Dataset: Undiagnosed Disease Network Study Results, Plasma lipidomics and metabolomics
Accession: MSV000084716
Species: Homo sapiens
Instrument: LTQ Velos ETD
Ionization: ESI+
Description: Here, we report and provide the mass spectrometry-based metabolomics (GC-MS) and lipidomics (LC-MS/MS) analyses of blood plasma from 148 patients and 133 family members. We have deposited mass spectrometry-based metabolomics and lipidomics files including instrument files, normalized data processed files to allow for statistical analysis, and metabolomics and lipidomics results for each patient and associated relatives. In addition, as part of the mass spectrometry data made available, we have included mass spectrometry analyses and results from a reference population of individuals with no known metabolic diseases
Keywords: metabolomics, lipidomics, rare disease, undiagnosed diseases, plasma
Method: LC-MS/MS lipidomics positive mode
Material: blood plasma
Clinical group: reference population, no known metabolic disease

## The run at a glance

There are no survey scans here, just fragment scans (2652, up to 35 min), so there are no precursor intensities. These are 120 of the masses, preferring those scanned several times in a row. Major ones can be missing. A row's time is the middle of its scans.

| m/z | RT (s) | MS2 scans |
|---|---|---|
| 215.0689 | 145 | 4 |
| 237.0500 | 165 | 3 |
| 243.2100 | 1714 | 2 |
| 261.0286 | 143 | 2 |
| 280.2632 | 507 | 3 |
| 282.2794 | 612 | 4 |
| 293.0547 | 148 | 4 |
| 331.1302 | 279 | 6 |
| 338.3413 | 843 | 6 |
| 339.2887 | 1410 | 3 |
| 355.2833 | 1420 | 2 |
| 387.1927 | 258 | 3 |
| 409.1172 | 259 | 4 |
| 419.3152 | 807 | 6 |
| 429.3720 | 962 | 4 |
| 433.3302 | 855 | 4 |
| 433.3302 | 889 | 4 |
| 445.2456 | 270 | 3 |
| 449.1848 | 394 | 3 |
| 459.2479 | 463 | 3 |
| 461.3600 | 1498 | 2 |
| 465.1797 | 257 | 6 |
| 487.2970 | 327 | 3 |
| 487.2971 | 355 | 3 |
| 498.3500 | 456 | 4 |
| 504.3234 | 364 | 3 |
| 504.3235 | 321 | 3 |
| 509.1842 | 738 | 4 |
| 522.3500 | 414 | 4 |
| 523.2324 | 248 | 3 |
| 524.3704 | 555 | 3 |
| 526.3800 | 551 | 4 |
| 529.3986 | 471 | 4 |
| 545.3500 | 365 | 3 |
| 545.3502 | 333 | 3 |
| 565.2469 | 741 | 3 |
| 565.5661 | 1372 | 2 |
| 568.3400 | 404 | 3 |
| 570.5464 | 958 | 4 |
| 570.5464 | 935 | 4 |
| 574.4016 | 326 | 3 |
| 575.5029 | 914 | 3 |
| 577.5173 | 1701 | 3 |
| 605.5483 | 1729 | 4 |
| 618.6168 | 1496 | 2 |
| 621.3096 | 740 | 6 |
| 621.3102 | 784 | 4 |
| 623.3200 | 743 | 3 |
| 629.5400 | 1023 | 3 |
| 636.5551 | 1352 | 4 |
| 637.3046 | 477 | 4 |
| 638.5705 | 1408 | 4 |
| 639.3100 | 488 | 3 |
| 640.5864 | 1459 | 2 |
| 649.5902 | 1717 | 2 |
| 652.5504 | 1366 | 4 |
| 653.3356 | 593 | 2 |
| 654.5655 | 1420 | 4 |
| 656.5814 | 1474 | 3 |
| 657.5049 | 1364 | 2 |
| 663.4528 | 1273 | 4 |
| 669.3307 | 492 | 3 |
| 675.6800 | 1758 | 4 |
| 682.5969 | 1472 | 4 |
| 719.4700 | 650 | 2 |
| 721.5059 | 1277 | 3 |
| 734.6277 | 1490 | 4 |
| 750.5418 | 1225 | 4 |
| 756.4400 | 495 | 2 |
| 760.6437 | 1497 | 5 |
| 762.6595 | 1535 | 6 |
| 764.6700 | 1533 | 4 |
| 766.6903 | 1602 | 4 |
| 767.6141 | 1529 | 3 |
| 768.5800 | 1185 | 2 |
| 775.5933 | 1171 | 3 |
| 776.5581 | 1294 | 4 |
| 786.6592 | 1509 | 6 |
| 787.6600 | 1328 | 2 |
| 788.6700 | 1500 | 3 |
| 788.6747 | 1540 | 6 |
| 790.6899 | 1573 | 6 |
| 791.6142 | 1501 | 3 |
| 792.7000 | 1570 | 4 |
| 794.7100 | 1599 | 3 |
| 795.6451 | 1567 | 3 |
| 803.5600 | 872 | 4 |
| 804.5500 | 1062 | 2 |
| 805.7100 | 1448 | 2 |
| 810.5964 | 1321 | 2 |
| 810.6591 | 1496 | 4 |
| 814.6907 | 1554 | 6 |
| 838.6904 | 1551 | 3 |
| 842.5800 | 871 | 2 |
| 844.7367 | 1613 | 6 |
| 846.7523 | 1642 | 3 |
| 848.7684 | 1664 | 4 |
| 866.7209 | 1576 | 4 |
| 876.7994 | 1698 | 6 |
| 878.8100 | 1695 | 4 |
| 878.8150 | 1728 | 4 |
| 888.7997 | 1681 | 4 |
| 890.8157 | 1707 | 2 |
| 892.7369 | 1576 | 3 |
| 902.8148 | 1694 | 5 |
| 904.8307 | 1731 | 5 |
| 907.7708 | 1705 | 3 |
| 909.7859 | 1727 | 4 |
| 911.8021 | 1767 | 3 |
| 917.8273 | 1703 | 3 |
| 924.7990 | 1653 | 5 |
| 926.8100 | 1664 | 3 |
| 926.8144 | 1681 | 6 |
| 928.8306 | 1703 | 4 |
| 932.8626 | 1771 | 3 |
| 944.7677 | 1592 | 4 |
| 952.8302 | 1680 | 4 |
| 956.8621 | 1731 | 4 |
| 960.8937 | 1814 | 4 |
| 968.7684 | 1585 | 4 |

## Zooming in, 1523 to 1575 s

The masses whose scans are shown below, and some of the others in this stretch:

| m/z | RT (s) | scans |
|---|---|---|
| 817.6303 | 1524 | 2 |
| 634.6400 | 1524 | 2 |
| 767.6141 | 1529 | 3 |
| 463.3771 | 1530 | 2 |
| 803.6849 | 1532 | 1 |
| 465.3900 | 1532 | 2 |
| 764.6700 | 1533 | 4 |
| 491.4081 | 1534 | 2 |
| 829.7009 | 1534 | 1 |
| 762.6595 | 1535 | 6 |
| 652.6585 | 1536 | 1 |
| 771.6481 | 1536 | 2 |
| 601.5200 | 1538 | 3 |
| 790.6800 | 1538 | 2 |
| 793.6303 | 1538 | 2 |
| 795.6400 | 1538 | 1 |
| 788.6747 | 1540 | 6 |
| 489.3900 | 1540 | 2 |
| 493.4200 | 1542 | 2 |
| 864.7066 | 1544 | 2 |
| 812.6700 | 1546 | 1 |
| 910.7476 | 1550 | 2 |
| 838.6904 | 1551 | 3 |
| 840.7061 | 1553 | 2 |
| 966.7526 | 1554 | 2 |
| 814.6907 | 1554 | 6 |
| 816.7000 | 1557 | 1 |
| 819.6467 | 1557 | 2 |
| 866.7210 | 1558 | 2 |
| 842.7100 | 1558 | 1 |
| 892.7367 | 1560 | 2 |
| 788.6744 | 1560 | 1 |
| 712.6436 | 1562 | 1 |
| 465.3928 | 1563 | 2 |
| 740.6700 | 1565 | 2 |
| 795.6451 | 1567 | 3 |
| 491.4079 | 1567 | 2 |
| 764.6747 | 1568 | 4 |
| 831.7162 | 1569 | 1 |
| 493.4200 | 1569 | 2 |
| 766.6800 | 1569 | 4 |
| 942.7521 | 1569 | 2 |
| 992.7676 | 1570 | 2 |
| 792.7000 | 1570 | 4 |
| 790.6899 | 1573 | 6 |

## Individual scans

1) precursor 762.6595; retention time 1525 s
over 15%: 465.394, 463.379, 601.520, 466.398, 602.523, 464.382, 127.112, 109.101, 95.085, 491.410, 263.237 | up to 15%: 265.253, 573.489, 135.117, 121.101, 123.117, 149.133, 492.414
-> Lipid: TG 44:3 (C47H84O6, [M+NH4]+). Only the total of carbons and double bonds is known.
Assigned peaks: m/z 95.085 C7H11+; m/z 109.101 C8H13+; m/z 121.101 C9H13+; m/z 123.117 C9H15+; m/z 127.112 C8H15O+; m/z 135.117 C10H15+; m/z 149.133 C11H17+; m/z 263.237 C18H31O+; m/z 265.253 C18H33O+; m/z 463.379 C29H51O4+; m/z 465.394 C29H53O4+; m/z 491.410 C31H55O4+; m/z 573.489 C37H65O4+; m/z 601.520 C39H69O4+

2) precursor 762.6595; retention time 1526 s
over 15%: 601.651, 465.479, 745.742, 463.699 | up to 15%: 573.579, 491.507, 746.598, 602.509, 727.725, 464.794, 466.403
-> Ion formula C47H88NO6+; adduct and structure open. This scan alone may not settle the call.

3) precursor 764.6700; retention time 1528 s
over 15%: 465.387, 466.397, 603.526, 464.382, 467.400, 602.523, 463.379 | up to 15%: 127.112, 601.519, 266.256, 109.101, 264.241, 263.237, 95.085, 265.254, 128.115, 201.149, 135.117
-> Small ions: 127.112 C8H15O+, 109.101 C8H13+, 95.085 C7H11+.

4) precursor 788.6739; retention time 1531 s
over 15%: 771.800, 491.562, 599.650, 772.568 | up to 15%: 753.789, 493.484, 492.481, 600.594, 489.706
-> Tentative composition C49H90NO6+. Some main peaks are unassigned, so the spectrum may be mixed.

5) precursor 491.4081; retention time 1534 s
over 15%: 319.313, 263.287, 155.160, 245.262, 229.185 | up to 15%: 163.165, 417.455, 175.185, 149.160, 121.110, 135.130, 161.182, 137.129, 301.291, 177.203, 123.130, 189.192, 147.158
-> Ion formula C31H55O4+; adduct and structure open. This scan alone may not settle the call.

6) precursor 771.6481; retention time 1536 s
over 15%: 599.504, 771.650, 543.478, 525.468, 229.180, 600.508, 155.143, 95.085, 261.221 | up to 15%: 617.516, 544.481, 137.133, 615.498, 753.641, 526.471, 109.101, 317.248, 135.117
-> Likely formula C49H86O6 ([M+H]+, ion C49H87O6+).
Assigned peaks: m/z 95.085 C7H11+; m/z 109.101 C8H13+; m/z 135.117 C10H15+; m/z 137.133 C10H17+; m/z 155.143 C10H19O+; m/z 229.180 C13H25O3+; m/z 261.221 C18H29O+; m/z 317.248 C21H33O2+; m/z 525.468 C36H61O2+; m/z 543.478 C36H63O3+; m/z 599.504 C39H67O4+; m/z 615.498 C39H67O5+; m/z 617.516 C39H69O5+; m/z 753.641 C49H85O5+ (loss of H2O); m/z 771.650 precursor

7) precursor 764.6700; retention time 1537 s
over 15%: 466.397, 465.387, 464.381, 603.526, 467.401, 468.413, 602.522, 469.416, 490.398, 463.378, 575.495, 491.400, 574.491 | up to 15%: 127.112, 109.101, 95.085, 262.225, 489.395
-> Small ions: 127.112 C8H15O+, 109.101 C8H13+, 95.085 C7H11+.

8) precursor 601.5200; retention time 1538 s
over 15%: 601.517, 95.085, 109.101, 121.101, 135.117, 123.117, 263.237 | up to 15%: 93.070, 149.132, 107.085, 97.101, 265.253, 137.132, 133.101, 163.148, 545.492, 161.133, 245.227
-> Likely formula C39H70O5 ([M+H-H2O]+, ion C39H69O4+).
Assigned peaks: m/z 93.070 C7H9+; m/z 95.085 C7H11+; m/z 97.101 C7H13+; m/z 107.085 C8H11+; m/z 109.101 C8H13+; m/z 121.101 C9H13+; m/z 123.117 C9H15+; m/z 133.101 C10H13+; m/z 135.117 C10H15+; m/z 137.132 C10H17+; m/z 149.132 C11H17+; m/z 161.133 C12H17+; m/z 163.148 C12H19+; m/z 245.227 C18H29+; m/z 263.237 C18H31O+; m/z 265.253 C18H33O+; m/z 545.492 C36H65O3+ (loss of C3H4O); m/z 601.517 precursor

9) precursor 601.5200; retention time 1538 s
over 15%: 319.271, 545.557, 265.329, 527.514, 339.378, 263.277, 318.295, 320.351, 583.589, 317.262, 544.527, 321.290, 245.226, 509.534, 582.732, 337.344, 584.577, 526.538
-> Tentative composition C39H69O4+. This scan alone may not settle the call.

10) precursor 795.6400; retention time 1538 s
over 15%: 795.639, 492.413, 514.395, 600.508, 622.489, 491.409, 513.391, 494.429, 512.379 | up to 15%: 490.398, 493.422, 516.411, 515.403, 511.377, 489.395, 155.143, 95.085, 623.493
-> Small ions: 155.143 C10H19O+, 95.085 C7H11+.

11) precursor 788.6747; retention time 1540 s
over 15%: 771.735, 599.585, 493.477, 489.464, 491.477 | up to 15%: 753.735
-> Appears at about the same time as scan 6, and together they fit one molecule, C49H86O6, as [M+H]+ there and [M+NH4]+ here. That would make the ion C49H90NO6+.

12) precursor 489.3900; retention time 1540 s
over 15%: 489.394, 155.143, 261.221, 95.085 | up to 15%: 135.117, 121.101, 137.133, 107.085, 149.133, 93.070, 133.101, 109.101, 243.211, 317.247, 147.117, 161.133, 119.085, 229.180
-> Small ions: 161.133 C12H17+, 155.143 C10H19O+, 149.133 C11H17+, 147.117 C11H15+, 137.133 C10H17+, 135.117 C10H15+, 133.101 C10H13+, 121.101 C9H13+, 119.085 C9H11+, 109.101 C8H13+, 107.085 C8H11+, 95.085 C7H11+, 93.070 C7H9+. Candidate ion formulas, none certain: C26H53N2O6+, score 0.16.

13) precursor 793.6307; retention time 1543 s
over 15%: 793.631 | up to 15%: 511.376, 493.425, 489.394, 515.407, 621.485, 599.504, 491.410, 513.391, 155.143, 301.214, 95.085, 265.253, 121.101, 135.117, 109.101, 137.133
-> Appears at about the same time as scan 6, and together they fit one molecule, C49H86O6, as [M+H]+ there and [M+Na]+ here. That would make the ion C49H86NaO6+.
Assigned peaks: m/z 95.085 C7H11+; m/z 109.101 C8H13+; m/z 121.101 C9H13+; m/z 135.117 C10H15+; m/z 137.133 C10H17+; m/z 155.143 C10H19O+; m/z 265.253 C18H33O+; m/z 301.214 C18H30NaO2+; m/z 489.394 C31H53O4+; m/z 491.410 C31H55O4+; m/z 493.425 C31H57O4+; m/z 599.504 C39H67O4+; m/z 621.485 C39H66NaO4+; m/z 793.631 precursor

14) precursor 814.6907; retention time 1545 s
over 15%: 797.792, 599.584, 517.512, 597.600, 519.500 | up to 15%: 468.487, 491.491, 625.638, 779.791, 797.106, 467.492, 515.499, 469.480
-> Ion formula C51H92NO6+; adduct and structure open. This scan alone may not settle the call. Some main peaks are unassigned, so the spectrum may be mixed.

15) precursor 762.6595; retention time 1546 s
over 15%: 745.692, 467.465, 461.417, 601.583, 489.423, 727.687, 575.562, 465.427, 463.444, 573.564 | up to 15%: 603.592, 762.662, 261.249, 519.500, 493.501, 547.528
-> Tentative composition C47H88NO6+. This scan alone may not settle the call.

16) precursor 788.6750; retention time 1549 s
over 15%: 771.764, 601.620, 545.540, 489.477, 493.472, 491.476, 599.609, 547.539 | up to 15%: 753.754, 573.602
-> This mass peaks at the same time as that of scan 6, and together they fit one molecule, C49H86O6, as [M+H]+ there and [M+NH4]+ here. The ion is then C49H90NO6+.

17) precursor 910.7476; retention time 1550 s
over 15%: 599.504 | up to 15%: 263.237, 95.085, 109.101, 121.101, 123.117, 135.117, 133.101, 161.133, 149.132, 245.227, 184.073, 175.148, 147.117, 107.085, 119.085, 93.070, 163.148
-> Tentative composition C57H100NO7+.
Assigned peaks: m/z 95.085 C7H11+; m/z 109.101 C8H13+; m/z 121.101 C9H13+; m/z 123.117 C9H15+; m/z 133.101 C10H13+; m/z 135.117 C10H15+; m/z 149.132 C11H17+; m/z 161.133 C12H17+; m/z 245.227 C18H29+; m/z 263.237 C18H31O+; m/z 599.504 C39H67O4+

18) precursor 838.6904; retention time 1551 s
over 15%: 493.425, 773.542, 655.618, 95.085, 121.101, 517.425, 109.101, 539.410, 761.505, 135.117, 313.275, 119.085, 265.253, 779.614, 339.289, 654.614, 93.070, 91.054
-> triacylglycerol; TG 50:7; C53H88O6; [M+NH4]+. Sum composition; the individual chains are not resolved.
Assigned peaks: m/z 91.054 C7H7+; m/z 93.070 C7H9+; m/z 95.085 C7H11+; m/z 109.101 C8H13+; m/z 119.085 C9H11+; m/z 121.101 C9H13+; m/z 135.117 C10H15+; m/z 265.253 C18H33O+; m/z 313.275 C19H37O3+; m/z 339.289 C21H39O3+; m/z 493.425 C31H57O4+; m/z 517.425 C33H57O4+; m/z 539.410 C35H55O4+; m/z 655.618 C48H79+

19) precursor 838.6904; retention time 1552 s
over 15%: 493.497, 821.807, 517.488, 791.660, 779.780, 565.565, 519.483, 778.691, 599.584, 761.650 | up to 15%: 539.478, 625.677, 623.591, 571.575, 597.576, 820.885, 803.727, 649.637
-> Tentative composition C53H92NO6+.

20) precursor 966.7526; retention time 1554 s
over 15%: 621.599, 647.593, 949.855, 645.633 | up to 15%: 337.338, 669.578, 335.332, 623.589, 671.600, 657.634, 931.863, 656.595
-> Tentative composition C63H100NO6+.

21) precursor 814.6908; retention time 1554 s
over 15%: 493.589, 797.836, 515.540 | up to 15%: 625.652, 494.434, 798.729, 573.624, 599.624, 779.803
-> Tentative composition C51H92NO6+.

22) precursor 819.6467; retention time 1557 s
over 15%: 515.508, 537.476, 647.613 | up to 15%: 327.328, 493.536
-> Ion formula C51H88NaO6+; adduct and structure open. This scan alone may not settle the call.

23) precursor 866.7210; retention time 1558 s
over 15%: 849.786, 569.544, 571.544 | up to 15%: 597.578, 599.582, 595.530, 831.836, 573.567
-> Tentative composition C55H96NO6+. Some main peaks are unassigned, so the spectrum may be mixed.

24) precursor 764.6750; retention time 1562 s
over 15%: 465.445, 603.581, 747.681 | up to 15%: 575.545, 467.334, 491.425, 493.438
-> Ion formula C47H90NO6+; adduct and structure open. This scan alone may not settle the call. Some main peaks are unassigned, so the spectrum may be mixed.

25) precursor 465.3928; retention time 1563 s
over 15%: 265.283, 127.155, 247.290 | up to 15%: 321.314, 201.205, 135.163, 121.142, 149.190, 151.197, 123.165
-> Ion formula C29H53O4+; adduct and structure open. This scan alone may not settle the call.

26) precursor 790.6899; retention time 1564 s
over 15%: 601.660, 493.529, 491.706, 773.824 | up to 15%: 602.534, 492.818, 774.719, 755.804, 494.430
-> Tentative composition C49H92NO6+.

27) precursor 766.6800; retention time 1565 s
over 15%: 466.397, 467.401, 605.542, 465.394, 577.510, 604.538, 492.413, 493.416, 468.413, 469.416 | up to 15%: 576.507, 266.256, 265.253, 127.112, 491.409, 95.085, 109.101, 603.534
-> Tentative composition C47H90NO6+. The selected precursor is its M+2 isotope peak.

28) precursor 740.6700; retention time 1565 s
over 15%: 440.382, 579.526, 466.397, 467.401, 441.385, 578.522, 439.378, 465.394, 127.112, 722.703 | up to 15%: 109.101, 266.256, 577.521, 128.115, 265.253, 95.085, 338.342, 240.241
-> Small ions: 127.112 C8H15O+, 109.101 C8H13+, 95.085 C7H11+.

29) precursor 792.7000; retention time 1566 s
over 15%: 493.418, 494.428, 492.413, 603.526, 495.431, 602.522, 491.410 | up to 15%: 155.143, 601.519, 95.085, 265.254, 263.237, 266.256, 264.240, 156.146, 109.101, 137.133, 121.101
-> Small ions: 155.143 C10H19O+, 109.101 C8H13+, 95.085 C7H11+.

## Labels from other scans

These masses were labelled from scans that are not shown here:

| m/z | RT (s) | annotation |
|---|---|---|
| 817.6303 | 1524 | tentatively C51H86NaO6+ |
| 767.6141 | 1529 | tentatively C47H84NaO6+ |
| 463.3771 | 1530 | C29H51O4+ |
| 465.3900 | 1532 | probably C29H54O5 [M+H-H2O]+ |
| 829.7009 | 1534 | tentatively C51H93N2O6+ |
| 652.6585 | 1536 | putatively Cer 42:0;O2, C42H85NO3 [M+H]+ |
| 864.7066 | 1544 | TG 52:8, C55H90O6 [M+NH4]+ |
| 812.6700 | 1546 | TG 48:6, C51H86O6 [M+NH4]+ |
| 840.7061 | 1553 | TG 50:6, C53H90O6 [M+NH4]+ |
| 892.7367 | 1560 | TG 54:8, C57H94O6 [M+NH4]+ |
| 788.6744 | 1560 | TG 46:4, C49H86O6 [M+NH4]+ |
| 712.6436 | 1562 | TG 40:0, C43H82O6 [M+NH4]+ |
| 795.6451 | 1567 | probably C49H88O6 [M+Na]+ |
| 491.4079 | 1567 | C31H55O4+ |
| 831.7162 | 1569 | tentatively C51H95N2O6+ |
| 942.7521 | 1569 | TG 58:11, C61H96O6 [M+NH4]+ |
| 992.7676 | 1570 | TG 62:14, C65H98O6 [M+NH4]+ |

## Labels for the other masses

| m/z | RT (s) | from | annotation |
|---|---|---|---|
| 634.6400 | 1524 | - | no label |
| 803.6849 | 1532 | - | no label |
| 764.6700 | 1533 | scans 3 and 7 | no label |
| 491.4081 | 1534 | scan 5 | probably C31H55O4+ |
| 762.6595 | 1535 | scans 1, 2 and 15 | TG 44:3, C47H84O6 [M+NH4]+ |
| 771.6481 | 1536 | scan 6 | probably C49H86O6 [M+H]+ |
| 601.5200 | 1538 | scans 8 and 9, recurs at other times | probably C39H70O5 [M+H-H2O]+ (perhaps background, or a peak's tail) |
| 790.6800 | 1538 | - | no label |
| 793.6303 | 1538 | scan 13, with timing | probably [M+Na]+ of the molecule that gives 771.6481 (C49H86O6) |
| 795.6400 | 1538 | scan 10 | no label |
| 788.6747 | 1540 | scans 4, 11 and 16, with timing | probably [M+NH4]+ of the molecule that gives 771.6481 (C49H86O6) |
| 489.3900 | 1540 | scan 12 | no label |
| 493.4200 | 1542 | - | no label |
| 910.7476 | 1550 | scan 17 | tentatively C57H100NO7+ |
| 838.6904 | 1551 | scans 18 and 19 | TG 50:7, C53H88O6 [M+NH4]+ |
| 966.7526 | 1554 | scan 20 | tentatively C63H100NO6+ |
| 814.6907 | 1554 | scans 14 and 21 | probably C51H92NO6+ (the spectrum may be mixed) |
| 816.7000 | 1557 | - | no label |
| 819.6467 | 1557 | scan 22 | probably C51H88NaO6+ |
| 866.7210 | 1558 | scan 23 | tentatively C55H96NO6+ (the spectrum may be mixed) |
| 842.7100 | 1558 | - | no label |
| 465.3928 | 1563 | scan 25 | probably C29H53O4+ |
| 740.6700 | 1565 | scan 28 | no label |
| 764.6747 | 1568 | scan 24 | probably C47H90NO6+ (the spectrum may be mixed) |
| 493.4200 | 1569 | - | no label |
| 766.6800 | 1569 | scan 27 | perhaps an isotope peak of C47H90NO6+ |
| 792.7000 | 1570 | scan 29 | no label |
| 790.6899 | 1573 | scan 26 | tentatively C49H92NO6+ |

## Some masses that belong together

- At 1536 s, 3 masses probably come from one molecule, C49H86O6: 771.6481 [M+H]+, 793.6303 [M+Na]+ and 788.6747 [M+NH4]+.